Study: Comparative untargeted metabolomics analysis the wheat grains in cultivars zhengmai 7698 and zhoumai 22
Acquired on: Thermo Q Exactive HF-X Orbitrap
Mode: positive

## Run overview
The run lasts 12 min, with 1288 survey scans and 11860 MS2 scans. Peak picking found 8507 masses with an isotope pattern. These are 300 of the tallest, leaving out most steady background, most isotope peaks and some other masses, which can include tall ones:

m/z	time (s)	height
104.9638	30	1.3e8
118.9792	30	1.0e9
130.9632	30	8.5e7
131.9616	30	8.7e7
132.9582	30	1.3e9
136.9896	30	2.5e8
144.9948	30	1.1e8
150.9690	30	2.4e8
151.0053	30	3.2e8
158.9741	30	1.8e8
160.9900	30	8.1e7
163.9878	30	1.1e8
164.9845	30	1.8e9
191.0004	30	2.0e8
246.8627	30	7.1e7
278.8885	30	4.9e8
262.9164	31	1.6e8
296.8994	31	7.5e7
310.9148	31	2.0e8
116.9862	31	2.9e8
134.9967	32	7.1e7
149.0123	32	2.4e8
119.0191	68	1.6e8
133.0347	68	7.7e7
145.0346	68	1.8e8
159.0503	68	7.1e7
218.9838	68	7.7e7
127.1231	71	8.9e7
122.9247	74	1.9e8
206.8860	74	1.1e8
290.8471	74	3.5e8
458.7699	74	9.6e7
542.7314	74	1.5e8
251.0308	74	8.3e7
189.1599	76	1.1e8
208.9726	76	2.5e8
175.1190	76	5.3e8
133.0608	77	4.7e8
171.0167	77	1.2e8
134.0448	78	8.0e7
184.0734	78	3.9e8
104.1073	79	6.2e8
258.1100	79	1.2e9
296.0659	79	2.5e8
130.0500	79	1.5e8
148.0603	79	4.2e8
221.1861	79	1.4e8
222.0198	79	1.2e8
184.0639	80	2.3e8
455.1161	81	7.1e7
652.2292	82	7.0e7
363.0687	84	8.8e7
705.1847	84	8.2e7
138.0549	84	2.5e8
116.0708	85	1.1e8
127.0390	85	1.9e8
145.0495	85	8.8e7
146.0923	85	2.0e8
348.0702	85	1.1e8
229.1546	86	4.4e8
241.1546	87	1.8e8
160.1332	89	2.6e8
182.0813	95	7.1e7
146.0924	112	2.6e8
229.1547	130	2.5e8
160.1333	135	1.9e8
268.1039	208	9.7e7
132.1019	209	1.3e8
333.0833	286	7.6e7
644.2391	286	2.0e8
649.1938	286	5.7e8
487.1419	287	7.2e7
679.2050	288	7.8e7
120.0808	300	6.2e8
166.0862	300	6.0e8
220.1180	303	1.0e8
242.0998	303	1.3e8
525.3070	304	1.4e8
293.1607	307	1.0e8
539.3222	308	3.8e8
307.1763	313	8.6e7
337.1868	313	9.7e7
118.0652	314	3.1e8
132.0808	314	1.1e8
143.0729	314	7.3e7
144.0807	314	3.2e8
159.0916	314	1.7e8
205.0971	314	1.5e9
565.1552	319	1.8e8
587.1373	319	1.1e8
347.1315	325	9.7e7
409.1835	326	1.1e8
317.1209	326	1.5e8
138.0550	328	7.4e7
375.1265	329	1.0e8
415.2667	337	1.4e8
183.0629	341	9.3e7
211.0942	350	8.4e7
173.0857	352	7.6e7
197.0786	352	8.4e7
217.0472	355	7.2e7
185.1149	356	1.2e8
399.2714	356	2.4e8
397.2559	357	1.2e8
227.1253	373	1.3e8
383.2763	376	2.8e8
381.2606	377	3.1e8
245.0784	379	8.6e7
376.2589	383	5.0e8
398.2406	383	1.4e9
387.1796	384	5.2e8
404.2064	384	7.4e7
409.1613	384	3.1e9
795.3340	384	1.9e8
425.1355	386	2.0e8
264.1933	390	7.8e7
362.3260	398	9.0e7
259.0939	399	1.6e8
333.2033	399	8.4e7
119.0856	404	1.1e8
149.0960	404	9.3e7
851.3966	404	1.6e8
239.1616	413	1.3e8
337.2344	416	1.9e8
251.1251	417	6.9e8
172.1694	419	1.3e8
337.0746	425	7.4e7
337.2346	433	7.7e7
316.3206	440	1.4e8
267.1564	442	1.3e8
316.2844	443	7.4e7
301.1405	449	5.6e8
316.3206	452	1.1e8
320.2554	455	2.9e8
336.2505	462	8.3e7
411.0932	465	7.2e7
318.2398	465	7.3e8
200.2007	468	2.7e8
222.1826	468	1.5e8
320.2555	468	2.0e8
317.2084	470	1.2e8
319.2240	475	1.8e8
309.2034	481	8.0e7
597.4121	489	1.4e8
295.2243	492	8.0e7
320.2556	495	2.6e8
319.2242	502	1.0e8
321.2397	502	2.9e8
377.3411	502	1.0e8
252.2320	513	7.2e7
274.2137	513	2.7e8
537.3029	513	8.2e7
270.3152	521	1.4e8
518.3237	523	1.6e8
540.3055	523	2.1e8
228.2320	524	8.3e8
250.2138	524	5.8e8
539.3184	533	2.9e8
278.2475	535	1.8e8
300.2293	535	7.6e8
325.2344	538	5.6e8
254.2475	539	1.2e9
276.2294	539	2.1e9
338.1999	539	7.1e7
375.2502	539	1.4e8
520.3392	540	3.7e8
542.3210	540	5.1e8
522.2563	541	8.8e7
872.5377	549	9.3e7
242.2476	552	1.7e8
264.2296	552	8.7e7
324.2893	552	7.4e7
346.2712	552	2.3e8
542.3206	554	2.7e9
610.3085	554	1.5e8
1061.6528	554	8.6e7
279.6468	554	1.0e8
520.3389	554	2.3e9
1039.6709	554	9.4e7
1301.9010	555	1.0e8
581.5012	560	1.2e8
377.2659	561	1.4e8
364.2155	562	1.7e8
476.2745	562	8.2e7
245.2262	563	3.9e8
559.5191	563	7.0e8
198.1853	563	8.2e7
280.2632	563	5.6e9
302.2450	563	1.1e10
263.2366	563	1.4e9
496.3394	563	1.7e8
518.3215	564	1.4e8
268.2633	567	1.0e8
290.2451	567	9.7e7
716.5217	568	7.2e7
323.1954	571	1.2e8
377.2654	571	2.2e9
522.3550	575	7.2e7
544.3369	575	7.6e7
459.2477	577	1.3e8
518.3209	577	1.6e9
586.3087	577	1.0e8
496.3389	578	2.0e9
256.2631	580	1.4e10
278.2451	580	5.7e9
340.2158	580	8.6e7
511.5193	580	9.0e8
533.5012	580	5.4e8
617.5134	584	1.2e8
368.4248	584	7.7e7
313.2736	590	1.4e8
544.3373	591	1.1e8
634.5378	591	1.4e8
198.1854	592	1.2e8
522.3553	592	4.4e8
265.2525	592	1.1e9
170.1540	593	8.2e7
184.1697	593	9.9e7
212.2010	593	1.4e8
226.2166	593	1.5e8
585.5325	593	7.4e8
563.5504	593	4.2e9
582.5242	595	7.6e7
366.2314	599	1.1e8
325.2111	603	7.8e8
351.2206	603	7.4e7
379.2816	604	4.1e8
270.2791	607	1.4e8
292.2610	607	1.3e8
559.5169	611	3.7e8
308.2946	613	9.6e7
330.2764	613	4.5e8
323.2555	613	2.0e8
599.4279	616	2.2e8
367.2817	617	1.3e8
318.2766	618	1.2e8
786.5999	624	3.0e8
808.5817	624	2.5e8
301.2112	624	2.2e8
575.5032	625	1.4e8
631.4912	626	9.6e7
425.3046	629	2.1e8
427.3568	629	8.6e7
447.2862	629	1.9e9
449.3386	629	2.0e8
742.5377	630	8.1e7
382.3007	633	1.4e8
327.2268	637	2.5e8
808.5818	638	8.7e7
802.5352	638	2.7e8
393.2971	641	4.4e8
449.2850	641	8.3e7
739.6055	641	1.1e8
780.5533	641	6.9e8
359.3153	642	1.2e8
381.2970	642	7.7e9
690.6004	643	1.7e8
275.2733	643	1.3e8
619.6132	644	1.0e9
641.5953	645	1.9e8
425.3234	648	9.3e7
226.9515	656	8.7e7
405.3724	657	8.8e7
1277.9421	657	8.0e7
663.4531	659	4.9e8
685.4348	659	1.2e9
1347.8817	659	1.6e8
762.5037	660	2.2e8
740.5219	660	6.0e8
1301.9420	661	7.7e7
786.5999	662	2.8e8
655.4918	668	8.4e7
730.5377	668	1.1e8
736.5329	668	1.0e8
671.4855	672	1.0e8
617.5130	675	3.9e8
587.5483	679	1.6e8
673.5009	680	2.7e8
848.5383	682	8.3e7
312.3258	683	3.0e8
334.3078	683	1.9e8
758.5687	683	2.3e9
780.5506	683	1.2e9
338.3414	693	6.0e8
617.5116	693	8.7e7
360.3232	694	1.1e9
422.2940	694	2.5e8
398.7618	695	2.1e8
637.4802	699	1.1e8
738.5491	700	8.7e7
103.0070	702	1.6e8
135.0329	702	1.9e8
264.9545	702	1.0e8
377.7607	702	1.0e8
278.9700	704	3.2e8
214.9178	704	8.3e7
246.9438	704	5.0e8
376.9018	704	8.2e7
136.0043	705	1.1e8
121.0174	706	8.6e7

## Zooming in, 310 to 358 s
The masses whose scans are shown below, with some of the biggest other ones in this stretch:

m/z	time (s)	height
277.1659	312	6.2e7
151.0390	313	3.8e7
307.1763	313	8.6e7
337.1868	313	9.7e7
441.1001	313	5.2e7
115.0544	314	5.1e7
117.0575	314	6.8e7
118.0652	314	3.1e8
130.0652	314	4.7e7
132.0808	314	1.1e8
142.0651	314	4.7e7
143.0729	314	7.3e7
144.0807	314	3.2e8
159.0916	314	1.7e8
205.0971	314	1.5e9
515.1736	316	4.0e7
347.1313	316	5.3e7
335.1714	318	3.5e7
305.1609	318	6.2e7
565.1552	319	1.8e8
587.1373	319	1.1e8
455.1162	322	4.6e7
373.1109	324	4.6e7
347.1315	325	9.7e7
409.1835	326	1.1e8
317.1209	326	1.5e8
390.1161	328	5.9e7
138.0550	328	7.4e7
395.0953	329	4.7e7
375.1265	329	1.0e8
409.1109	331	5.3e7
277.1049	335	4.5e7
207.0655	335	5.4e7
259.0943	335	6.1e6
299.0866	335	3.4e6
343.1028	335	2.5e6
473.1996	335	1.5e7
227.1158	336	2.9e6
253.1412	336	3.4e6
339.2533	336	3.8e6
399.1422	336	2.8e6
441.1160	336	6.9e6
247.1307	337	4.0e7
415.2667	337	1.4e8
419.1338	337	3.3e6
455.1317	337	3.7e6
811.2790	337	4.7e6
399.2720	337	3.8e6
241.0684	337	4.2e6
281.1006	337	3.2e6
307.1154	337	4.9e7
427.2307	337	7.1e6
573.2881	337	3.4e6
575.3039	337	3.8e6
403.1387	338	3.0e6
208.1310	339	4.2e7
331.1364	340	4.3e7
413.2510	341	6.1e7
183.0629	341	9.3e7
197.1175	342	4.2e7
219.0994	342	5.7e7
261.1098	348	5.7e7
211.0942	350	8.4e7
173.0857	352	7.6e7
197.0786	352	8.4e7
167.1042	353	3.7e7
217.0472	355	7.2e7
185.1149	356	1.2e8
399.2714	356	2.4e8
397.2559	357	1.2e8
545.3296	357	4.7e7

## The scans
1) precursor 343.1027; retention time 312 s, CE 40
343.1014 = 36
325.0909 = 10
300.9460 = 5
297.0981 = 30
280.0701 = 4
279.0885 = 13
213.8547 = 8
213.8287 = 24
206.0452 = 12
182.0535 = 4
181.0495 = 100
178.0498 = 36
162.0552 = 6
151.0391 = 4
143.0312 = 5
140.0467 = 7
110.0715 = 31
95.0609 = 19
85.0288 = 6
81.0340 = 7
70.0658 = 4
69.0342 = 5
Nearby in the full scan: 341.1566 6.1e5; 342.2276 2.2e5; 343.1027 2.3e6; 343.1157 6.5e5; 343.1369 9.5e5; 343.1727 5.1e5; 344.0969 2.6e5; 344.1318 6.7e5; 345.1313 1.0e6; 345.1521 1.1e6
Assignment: Ion formula probably C15H19O9+. This spectrum alone may not be enough to confirm it.

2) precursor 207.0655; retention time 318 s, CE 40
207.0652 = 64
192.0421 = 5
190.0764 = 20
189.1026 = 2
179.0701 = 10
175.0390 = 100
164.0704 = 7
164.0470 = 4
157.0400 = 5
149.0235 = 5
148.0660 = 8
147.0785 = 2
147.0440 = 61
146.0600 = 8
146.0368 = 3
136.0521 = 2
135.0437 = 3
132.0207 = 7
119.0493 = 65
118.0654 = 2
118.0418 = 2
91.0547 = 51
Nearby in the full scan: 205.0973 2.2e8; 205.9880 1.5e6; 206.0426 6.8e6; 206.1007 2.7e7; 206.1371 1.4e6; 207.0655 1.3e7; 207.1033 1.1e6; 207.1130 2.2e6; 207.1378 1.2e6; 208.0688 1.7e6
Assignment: [M+H-H2O]+ of C11H12O5, probably Sinapic acid, COc1cc(C=CC(=O)O)cc(OC)c1O.
Candidates for C11H12O5 [M+H-H2O]+, with the chance of each: Sinapic acid, COc1cc(C=CC(=O)O)cc(OC)c1O 0.81 | none of these 0.19
Fragment ions: 91.0547: C7H7+ benzyl/tropylium | 119.0493: C8H7O+ (C3H4O3 lost) | 147.0440: C9H7O2+ coumaroyl acylium | 149.0235: C8H5O3+ (C3H6O lost) | 175.0390: C10H7O3+ (CH4O lost) | 179.0701: C10H11O3+ (CO lost) | 207.0652: C11H11O4+ precursor

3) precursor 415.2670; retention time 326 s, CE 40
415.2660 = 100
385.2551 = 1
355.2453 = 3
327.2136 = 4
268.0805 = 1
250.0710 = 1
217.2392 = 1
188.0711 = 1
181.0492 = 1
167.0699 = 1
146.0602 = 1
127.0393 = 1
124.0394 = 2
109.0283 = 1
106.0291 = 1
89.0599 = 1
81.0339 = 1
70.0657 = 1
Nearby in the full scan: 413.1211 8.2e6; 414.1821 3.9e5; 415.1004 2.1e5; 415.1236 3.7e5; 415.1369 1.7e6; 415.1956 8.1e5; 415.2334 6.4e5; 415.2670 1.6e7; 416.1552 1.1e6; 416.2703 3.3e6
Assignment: By mass alone: 127.0393 C6H7O3+, 89.0599 C4H9O2+, 81.0339 C5H5O+, 70.0657 C4H8N+.

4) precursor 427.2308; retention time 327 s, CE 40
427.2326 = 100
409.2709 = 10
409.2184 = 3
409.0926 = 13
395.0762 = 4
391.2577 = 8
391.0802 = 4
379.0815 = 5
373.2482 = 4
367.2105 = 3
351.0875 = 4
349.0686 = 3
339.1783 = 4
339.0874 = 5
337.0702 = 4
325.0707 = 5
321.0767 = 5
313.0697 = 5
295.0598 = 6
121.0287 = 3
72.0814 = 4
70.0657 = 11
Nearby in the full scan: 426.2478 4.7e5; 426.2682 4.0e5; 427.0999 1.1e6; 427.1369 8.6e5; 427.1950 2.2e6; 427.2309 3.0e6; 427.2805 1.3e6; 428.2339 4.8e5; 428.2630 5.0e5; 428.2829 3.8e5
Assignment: By mass alone: 72.0814 C4H10N+, 70.0657 C4H8N+. The spectrum may be mixed.

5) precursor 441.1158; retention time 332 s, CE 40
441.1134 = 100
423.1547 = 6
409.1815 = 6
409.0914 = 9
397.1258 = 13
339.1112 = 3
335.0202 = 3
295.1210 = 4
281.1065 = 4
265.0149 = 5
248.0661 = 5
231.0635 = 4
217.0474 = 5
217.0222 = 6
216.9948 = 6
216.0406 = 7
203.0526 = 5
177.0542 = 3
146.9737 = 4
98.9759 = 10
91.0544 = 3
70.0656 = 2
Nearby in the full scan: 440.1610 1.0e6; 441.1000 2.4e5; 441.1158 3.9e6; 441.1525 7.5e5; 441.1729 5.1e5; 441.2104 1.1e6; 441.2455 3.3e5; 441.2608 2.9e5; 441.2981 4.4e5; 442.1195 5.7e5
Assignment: Losses from the precursor: CH4O to 409.0914, CO2 to 397.1258. By mass alone: 91.0544 C7H7+, 70.0656 C4H8N+.

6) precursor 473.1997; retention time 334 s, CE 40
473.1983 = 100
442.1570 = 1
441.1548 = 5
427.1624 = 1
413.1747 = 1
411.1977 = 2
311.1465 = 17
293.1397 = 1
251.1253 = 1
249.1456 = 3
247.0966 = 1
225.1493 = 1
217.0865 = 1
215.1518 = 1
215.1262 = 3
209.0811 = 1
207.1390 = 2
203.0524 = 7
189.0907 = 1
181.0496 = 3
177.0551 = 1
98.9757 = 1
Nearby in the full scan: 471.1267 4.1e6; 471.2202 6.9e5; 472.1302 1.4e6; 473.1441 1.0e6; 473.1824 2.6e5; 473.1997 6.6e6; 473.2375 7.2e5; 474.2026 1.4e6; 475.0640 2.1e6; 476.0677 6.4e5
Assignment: C20H34NaO11+; most likely C20H34O11 as [M+Na]+. No structure assigned.
Fragment ions: 177.0551: C10H9O3+ | 181.0496: C9H9O4+ | 189.0907: C12H13O2+ | 203.0524: C6H12NaO6+ | 207.1390: C13H19O2+ | 209.0811: C11H13O4+ | 215.1262: C9H20NaO4+ | 217.0865: C13H13O3+ | 225.1493: C13H21O3+ | 247.0966: C14H15O4+ | 249.1456: C13H22NaO3+ | 251.1253: C12H20NaO4+ | 311.1465: C14H24NaO6+ (C6H10O5 lost) | 473.1983: C20H34NaO11+ precursor

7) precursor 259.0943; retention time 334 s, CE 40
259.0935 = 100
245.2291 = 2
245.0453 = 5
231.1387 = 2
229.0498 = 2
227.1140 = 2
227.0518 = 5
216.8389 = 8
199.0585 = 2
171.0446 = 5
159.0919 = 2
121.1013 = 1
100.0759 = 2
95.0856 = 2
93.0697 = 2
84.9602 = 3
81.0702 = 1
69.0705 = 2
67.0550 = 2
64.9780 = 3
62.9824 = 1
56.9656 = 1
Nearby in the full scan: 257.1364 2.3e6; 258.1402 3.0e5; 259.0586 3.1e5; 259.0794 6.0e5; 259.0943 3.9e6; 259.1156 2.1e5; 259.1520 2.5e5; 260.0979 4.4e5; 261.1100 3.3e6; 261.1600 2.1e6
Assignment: Ion formula probably C13H16NaO4+. This ion alone may not settle the call.

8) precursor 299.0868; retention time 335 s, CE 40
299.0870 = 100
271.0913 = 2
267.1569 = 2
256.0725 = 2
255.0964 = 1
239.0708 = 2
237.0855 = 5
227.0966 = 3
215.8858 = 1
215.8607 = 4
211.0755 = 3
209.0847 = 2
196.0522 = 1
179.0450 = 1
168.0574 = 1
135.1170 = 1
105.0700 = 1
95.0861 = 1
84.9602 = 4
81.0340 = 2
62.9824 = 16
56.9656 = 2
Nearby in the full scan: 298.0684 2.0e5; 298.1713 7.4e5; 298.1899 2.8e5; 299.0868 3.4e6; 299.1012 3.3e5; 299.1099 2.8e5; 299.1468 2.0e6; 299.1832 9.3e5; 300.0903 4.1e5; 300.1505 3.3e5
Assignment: By mass alone: 105.0700 C8H9+, 95.0861 C7H11+, 81.0340 C5H5O+. The spectrum may be mixed.

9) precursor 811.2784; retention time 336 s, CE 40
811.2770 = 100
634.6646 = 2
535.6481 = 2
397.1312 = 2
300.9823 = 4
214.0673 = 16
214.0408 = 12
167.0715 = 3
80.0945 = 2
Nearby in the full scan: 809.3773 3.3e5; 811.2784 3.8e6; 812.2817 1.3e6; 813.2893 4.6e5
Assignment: Ion formula probably C39H48NaO17+. This ion alone may not settle the call.

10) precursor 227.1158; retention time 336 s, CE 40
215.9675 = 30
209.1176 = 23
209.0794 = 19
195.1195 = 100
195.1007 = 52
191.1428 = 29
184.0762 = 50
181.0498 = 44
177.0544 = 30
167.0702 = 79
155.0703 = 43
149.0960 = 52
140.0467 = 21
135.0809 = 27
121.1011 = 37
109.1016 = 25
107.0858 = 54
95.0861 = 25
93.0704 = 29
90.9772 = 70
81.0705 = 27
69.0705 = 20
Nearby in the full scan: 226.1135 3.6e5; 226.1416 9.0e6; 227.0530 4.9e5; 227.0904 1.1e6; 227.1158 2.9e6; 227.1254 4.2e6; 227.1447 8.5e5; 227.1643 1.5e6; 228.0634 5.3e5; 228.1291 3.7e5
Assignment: By mass alone: 135.0809 C9H11O+, 121.1011 C9H13+, 109.1016 C8H13+, 107.0858 C8H11+, 95.0861 C7H11+, 93.0704 C7H9+, 81.0705 C6H9+, 69.0705 C5H9+. The spectrum may be mixed.

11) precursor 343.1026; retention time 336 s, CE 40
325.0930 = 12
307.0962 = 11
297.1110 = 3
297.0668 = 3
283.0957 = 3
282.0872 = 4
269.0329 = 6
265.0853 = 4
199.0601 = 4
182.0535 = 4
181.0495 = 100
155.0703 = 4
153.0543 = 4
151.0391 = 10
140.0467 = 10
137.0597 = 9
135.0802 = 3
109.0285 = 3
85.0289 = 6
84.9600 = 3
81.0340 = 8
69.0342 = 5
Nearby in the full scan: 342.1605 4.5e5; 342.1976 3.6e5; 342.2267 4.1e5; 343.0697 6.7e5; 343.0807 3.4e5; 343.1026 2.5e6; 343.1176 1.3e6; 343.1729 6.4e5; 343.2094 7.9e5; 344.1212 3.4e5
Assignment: Tentatively COc1cc(C(=O)OCC2OC(O)C(O)C(O)C2O)cc(OC)c1O or a related isomer (C15H20O10, [M+H-H2O]+). The spectrum may be mixed.
Fragment ions: 69.0342: C4H5O+ | 81.0340: C5H5O+ | 85.0289: C4H5O2+ | 137.0597: C8H9O2+ | 151.0391: C8H7O3+ (C7H12O6 lost) | 153.0543: C8H9O3+ (C7H10O6 lost) | 155.0703: C8H11O3+ (C7H8O6 lost) | 181.0495: C9H9O4+ (C6H10O5 lost) | 199.0601: C9H11O5+ (C6H8O4 lost) | 325.0930: C15H17O8+ (H2O lost)

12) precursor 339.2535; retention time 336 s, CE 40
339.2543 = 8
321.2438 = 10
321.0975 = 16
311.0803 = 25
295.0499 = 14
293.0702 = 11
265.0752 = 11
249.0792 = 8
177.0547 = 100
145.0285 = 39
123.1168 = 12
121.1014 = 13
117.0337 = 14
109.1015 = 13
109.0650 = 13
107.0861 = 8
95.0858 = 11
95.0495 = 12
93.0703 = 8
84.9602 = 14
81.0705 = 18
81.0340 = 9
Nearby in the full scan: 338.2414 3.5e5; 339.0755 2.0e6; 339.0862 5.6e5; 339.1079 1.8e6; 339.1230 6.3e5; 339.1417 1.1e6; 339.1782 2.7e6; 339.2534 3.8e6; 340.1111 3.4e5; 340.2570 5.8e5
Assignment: Composition C20H35O4+; not identified further. This ion alone may not settle the call. The spectrum may be mixed.

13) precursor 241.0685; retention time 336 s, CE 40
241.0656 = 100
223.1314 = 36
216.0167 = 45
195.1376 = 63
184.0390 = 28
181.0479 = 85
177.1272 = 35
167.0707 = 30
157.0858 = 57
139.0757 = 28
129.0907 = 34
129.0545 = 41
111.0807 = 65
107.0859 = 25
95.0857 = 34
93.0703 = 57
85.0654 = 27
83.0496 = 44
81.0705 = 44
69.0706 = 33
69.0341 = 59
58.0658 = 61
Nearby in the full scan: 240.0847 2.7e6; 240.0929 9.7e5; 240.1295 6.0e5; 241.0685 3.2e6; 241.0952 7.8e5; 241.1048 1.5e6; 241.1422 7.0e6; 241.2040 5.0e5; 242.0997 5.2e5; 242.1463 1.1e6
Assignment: C9H14NaO6+; most likely C9H14O6 as [M+Na]+. No structure assigned. A better scan would help confirm this. The spectrum may be mixed.
Fragment ions: 69.0341: C4H5O+ (C5H9NaO5 lost) | 69.0706: C5H9+ (C4H5NaO6 lost) | 81.0705: C6H9+ (C3H5NaO6 lost) | 83.0496: C5H7O+ (C4H7NaO5 lost) | 85.0654: C5H9O+ (C4H5NaO5 lost) | 93.0703: C7H9+ (C2H5NaO6 lost) | 95.0857: C7H11+ (C2H3NaO6 lost) | 111.0807: C7H11O+ (C2H3NaO5 lost) | 129.0545: C6H9O3+ (C3H5NaO3 lost) | 129.0907: C7H13O2+ (C2HNaO4 lost) | 139.0757: C8H11O2+ (CH3NaO4 lost) | 157.0858: C8H13O3+ (CHNaO3 lost) | 167.0707: C9H11O3+ | 181.0479: C7H10NaO4+ (C2H4O2 lost)

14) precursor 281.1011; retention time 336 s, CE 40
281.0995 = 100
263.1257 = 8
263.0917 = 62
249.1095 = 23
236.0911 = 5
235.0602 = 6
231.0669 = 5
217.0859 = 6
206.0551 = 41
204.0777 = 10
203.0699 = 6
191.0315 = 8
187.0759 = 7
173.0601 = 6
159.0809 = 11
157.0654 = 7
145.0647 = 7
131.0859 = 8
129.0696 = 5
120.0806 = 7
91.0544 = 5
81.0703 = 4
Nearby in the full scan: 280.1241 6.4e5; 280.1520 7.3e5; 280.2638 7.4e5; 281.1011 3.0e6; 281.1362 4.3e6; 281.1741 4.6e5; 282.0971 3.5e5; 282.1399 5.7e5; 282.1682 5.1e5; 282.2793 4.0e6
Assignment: Losses from the precursor: H2O to 263.0917. By mass alone: 131.0859 C10H11+, 129.0696 C10H9+, 120.0806 C8H10N+, 91.0544 C7H7+, 81.0703 C6H9+. The spectrum may be mixed.

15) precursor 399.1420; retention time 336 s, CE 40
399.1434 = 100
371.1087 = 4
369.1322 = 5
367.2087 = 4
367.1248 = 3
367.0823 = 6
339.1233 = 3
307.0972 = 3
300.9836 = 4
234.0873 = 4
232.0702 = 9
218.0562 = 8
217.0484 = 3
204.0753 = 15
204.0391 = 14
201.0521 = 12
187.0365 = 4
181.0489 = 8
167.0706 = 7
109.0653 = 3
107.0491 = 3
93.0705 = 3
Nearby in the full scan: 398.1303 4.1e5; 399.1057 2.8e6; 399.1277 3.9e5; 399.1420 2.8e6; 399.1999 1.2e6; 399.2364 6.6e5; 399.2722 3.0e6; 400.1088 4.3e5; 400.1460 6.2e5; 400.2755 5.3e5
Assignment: Losses from the precursor: CH2O to 369.1322. By mass alone: 109.0653 C7H9O+, 93.0705 C7H9+. The spectrum may be mixed.

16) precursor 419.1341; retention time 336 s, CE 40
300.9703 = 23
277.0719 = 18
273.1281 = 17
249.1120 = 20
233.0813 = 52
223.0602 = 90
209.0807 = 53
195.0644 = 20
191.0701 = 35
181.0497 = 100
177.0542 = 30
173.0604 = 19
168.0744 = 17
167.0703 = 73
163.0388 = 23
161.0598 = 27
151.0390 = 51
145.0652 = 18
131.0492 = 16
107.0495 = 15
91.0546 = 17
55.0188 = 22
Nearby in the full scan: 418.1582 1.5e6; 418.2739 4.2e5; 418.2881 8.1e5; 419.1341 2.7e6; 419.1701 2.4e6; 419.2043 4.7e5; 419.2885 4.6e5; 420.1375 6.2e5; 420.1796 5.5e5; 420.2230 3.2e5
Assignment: C21H23O9+; most likely C21H22O9 as [M+H]+. No structure assigned. The spectrum may be mixed.
Fragment ions: 55.0188: C3H3O+ | 91.0546: C7H7+ | 107.0495: C7H7O+ | 131.0492: C9H7O+ | 145.0652: C10H9O+ | 151.0390: C8H7O3+ | 161.0598: C10H9O2+ | 163.0388: C9H7O3+ | 167.0703: C9H11O3+ | 173.0604: C11H9O2+ | 177.0542: C10H9O3+ | 181.0497: C9H9O4+ | 191.0701: C11H11O3+ | 209.0807: C11H13O4+ | 223.0602: C11H11O5+ (C10H12O4 lost) | 233.0813: C13H13O4+ (C8H10O5 lost) | 249.1120: C14H17O4+ (C7H6O5 lost) | 273.1281: C20H17O+ | 277.0719: C14H13O6+ (C7H10O3 lost)

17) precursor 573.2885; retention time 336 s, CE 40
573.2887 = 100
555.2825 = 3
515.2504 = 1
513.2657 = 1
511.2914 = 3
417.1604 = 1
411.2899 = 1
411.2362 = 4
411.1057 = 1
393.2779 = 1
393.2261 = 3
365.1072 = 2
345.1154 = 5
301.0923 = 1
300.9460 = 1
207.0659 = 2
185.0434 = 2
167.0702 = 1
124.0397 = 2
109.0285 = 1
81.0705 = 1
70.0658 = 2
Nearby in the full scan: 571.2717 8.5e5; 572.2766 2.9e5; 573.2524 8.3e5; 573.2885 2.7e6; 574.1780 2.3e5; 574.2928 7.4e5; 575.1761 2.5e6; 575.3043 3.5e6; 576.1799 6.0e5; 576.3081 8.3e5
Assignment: Losses from the precursor: C6H10O5 to 411.2362, C6H12O6 to 393.2261. By mass alone: 124.0397 C6H6NO2+, 81.0705 C6H9+, 70.0658 C4H8N+.

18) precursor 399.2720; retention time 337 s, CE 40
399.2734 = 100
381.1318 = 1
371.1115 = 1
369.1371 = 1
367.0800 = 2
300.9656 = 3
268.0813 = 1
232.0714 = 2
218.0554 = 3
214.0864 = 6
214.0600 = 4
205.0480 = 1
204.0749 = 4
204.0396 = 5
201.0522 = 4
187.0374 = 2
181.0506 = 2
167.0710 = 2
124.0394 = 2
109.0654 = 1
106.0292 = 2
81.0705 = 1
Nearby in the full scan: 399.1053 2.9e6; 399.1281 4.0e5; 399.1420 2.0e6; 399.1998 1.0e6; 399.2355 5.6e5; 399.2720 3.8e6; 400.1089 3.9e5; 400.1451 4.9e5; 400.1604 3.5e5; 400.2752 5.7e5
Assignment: By mass alone: 109.0654 C7H9O+, 81.0705 C6H9+. The spectrum may be mixed.

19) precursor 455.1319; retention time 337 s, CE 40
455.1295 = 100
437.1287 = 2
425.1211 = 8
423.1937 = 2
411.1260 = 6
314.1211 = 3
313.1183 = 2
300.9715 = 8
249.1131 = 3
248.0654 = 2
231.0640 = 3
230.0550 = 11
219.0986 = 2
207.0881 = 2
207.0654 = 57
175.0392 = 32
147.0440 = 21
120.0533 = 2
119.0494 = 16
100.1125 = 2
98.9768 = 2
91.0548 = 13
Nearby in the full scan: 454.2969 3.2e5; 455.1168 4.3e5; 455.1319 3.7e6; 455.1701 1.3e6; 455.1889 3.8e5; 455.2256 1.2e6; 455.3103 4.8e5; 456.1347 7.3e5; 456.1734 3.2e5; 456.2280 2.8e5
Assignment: By mass alone: 91.0548 C7H7+. The spectrum may be mixed.

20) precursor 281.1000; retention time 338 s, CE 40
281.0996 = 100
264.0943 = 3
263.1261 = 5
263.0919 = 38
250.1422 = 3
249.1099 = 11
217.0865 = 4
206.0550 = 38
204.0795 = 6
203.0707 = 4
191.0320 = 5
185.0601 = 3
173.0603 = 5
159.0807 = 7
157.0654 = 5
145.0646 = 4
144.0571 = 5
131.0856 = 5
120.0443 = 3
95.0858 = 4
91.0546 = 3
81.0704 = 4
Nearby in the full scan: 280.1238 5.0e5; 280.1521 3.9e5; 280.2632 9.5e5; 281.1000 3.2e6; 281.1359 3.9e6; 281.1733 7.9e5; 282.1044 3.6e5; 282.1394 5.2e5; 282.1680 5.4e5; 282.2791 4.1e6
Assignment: By mass alone: 131.0856 C10H11+, 95.0858 C7H11+, 91.0546 C7H7+, 81.0704 C6H9+. The spectrum may be mixed.

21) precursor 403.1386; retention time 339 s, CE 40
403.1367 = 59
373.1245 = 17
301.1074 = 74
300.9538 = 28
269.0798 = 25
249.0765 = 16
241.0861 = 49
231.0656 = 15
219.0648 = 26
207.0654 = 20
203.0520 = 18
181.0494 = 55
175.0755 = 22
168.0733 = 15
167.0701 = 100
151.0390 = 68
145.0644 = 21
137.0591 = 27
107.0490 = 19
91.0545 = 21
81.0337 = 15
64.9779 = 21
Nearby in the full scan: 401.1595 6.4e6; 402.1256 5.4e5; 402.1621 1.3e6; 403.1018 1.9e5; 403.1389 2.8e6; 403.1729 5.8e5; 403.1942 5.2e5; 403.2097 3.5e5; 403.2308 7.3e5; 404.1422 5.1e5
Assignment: Ion formula probably C21H23O8+.
Fragment ions: 81.0337: C5H5O+ | 91.0545: C7H7+ | 107.0490: C7H7O+ | 137.0591: C8H9O2+ | 145.0644: C10H9O+ | 151.0390: C8H7O3+ | 167.0701: C9H11O3+ | 175.0755: C11H11O2+ | 181.0494: C9H9O4+ | 207.0654: C11H11O4+ (C10H12O4 lost) | 219.0648: C12H11O4+ (C9H12O4 lost) | 231.0656: C13H11O4+ (C8H12O4 lost) | 241.0861: C15H13O3+ (C6H10O5 lost) | 249.0765: C13H13O5+ (C8H10O3 lost) | 301.1074: C17H17O5+ (C4H6O3 lost) | 403.1367: C21H23O8+ precursor

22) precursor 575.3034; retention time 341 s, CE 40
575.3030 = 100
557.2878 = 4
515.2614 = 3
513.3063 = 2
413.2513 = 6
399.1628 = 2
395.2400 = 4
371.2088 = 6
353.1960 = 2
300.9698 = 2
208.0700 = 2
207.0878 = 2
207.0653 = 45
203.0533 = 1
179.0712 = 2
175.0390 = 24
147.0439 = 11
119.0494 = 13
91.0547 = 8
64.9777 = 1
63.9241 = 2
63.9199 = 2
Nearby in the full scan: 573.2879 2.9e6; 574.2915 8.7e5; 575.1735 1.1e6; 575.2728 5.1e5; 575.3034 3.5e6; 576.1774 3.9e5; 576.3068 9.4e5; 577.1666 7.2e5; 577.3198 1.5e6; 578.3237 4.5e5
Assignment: Ion formula probably C26H48NaO12+. This ion alone may not settle the call.
Fragment ions: 91.0547: C7H7+ | 119.0494: C8H7O+ | 147.0439: C9H7O2+ | 175.0390: C10H7O3+ | 207.0653: C11H11O4+ | 353.1960: C17H30NaO6+ | 371.2088: C19H31O7+ | 395.2400: C20H36NaO6+ (C6H12O6 lost) | 413.2513: C20H38NaO7+ (C6H10O5 lost) | 513.3063: C25H46NaO9+ (CH2O3 lost) | 575.3030: C26H48NaO12+ precursor

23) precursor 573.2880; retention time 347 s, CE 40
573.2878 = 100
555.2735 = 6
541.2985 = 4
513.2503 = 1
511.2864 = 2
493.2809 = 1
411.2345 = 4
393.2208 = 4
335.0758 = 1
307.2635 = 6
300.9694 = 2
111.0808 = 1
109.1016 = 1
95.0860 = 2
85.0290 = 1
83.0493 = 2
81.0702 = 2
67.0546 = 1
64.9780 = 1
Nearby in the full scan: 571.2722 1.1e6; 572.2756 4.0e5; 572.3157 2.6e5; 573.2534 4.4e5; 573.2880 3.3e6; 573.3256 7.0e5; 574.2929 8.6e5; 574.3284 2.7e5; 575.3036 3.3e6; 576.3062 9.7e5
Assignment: C26H46NaO12+; most likely C26H46O12 as [M+Na]+. No structure assigned.

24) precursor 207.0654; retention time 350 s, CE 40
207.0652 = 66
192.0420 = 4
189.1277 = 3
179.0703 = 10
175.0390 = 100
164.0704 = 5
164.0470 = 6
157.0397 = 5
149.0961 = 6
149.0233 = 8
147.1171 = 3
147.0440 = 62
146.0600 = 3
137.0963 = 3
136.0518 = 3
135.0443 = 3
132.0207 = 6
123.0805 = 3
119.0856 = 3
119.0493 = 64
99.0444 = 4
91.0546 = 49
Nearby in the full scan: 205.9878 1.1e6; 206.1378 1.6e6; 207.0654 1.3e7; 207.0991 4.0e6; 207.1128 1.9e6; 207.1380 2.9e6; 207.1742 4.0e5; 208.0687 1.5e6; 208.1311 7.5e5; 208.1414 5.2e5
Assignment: Composition C11H11O4+; not identified further.
Fragment ions: 91.0546: C7H7+ (C4H4O4 lost) | 99.0444: C5H7O2+ (C6H4O2 lost) | 119.0493: C8H7O+ (C3H4O3 lost) | 147.0440: C9H7O2+ (C2H4O2 lost) | 149.0233: C8H5O3+ (C3H6O lost) | 175.0390: C10H7O3+ (CH4O lost) | 179.0703: C10H11O3+ (CO lost) | 207.0652: C11H11O4+ precursor

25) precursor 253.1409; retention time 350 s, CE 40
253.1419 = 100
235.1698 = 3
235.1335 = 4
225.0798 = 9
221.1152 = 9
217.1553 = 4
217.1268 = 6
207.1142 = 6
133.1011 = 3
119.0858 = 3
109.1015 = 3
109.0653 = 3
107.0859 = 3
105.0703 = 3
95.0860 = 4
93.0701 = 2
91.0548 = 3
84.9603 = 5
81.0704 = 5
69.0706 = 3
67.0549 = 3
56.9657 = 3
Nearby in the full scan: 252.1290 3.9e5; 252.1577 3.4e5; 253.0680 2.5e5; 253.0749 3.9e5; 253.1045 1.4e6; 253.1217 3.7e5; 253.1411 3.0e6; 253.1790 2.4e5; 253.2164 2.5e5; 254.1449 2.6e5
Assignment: C12H22NaO4+; most likely C12H22O4 as [M+Na]+. No structure assigned. A better scan would help confirm this.
Fragment ions: 67.0549: C5H7+ (C7H15NaO4 lost) | 69.0706: C5H9+ (C7H13NaO4 lost) | 81.0704: C6H9+ (C6H13NaO4 lost) | 91.0548: C7H7+ | 93.0701: C7H9+ | 95.0860: C7H11+ (C5H11NaO4 lost) | 105.0703: C8H9+ | 107.0859: C8H11+ | 109.0653: C7H9O+ | 109.1015: C8H13+ (C4H9NaO4 lost) | 119.0858: C9H11+ | 133.1011: C10H13+ | 221.1152: C11H18NaO3+ (CH4O lost) | 253.1419: C12H22NaO4+ precursor

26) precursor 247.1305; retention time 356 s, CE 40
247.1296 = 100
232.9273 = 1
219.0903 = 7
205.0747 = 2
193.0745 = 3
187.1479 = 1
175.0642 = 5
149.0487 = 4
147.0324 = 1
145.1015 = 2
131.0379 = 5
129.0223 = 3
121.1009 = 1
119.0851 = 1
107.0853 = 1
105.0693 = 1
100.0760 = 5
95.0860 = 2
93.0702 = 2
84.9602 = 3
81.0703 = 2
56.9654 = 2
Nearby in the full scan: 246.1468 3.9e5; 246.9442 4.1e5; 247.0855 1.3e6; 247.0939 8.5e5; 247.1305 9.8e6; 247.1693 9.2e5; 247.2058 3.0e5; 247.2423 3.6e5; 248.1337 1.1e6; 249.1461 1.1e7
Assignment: C13H20NaO3+; most likely C13H20O3 as [M+Na]+. No structure assigned.

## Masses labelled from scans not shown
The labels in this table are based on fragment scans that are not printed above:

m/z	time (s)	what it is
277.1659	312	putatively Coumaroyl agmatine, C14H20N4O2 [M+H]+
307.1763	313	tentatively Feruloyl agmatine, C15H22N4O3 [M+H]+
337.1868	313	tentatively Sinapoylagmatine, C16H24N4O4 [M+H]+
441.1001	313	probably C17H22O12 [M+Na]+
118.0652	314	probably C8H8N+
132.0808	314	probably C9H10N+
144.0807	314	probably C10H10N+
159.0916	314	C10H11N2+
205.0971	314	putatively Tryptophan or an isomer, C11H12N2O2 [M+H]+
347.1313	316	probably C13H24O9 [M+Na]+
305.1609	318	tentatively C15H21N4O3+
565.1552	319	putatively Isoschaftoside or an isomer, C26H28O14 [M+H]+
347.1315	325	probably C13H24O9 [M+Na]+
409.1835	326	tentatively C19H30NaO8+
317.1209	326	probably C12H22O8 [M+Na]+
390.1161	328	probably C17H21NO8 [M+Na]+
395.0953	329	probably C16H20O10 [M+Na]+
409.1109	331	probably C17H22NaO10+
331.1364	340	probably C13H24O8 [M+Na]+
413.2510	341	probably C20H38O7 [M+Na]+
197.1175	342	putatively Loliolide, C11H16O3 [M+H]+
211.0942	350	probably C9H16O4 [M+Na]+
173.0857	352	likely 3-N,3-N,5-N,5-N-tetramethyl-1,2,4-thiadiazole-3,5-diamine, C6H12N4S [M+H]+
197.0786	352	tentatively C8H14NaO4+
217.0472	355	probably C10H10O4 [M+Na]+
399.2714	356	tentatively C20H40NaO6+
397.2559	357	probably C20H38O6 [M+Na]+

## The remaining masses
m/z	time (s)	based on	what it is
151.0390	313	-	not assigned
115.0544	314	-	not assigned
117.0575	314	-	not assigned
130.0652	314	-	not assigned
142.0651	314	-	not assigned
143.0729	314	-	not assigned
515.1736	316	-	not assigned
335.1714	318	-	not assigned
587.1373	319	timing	probably [M+Na]+ of the molecule that gives 565.1552 (putatively Isoschaftoside or an isomer)
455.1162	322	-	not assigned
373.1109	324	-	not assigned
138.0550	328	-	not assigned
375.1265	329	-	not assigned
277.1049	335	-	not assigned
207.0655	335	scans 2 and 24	likely Sinapic acid, C11H12O5 [M+H-H2O]+
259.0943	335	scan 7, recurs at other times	tentatively C13H16NaO4+ (perhaps background, or a peak's tail)
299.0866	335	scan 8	not assigned
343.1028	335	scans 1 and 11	tentatively COc1cc(C(=O)OCC2OC(O)C(O)C(O)C2O)cc(OC)c1O or an isomer, C15H20O10 [M+H-H2O]+ (the spectrum may be mixed)
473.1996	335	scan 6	probably C20H34O11 [M+Na]+
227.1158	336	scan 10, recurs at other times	not assigned (perhaps background, or a peak's tail)
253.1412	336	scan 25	probably C12H22O4 [M+Na]+
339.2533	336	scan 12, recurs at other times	probably C20H35O4+ (the spectrum may be mixed) (perhaps background, or a peak's tail)
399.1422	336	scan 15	not assigned
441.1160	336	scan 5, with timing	probably [M+Na]+ of the molecule that gives 419.1338 (C21H22O9)
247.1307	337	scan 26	probably C13H20O3 [M+Na]+
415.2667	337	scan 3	not assigned
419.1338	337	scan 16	probably C21H22O9 [M+H]+ (the spectrum may be mixed)
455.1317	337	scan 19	not assigned
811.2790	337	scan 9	tentatively C39H48NaO17+
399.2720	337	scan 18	not assigned
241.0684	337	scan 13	probably C9H14O6 [M+Na]+ (the spectrum may be mixed)
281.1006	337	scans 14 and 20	not assigned
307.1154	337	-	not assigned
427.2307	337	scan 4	not assigned
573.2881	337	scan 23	probably C26H46O12 [M+Na]+
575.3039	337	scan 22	tentatively C26H48NaO12+
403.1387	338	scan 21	tentatively C21H23O8+
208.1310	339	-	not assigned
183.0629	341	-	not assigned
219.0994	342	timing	probably [M+Na]+ of the molecule that gives 197.1175 (putatively Loliolide)
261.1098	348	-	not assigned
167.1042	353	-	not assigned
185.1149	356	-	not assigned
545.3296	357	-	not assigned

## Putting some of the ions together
- At 319 s, 2 masses probably come from one molecule, putatively Isoschaftoside or an isomer (C26H28O14): 565.1552 [M+H]+ and 587.1373 [M+Na]+.
- At 337 s, 2 masses probably come from one molecule, C21H22O9: 419.1338 [M+H]+ and 441.1160 [M+Na]+.
- At 342 s, 2 masses probably come from one molecule, putatively Loliolide (C11H16O3): 197.1175 [M+H]+ and 219.0994 [M+Na]+.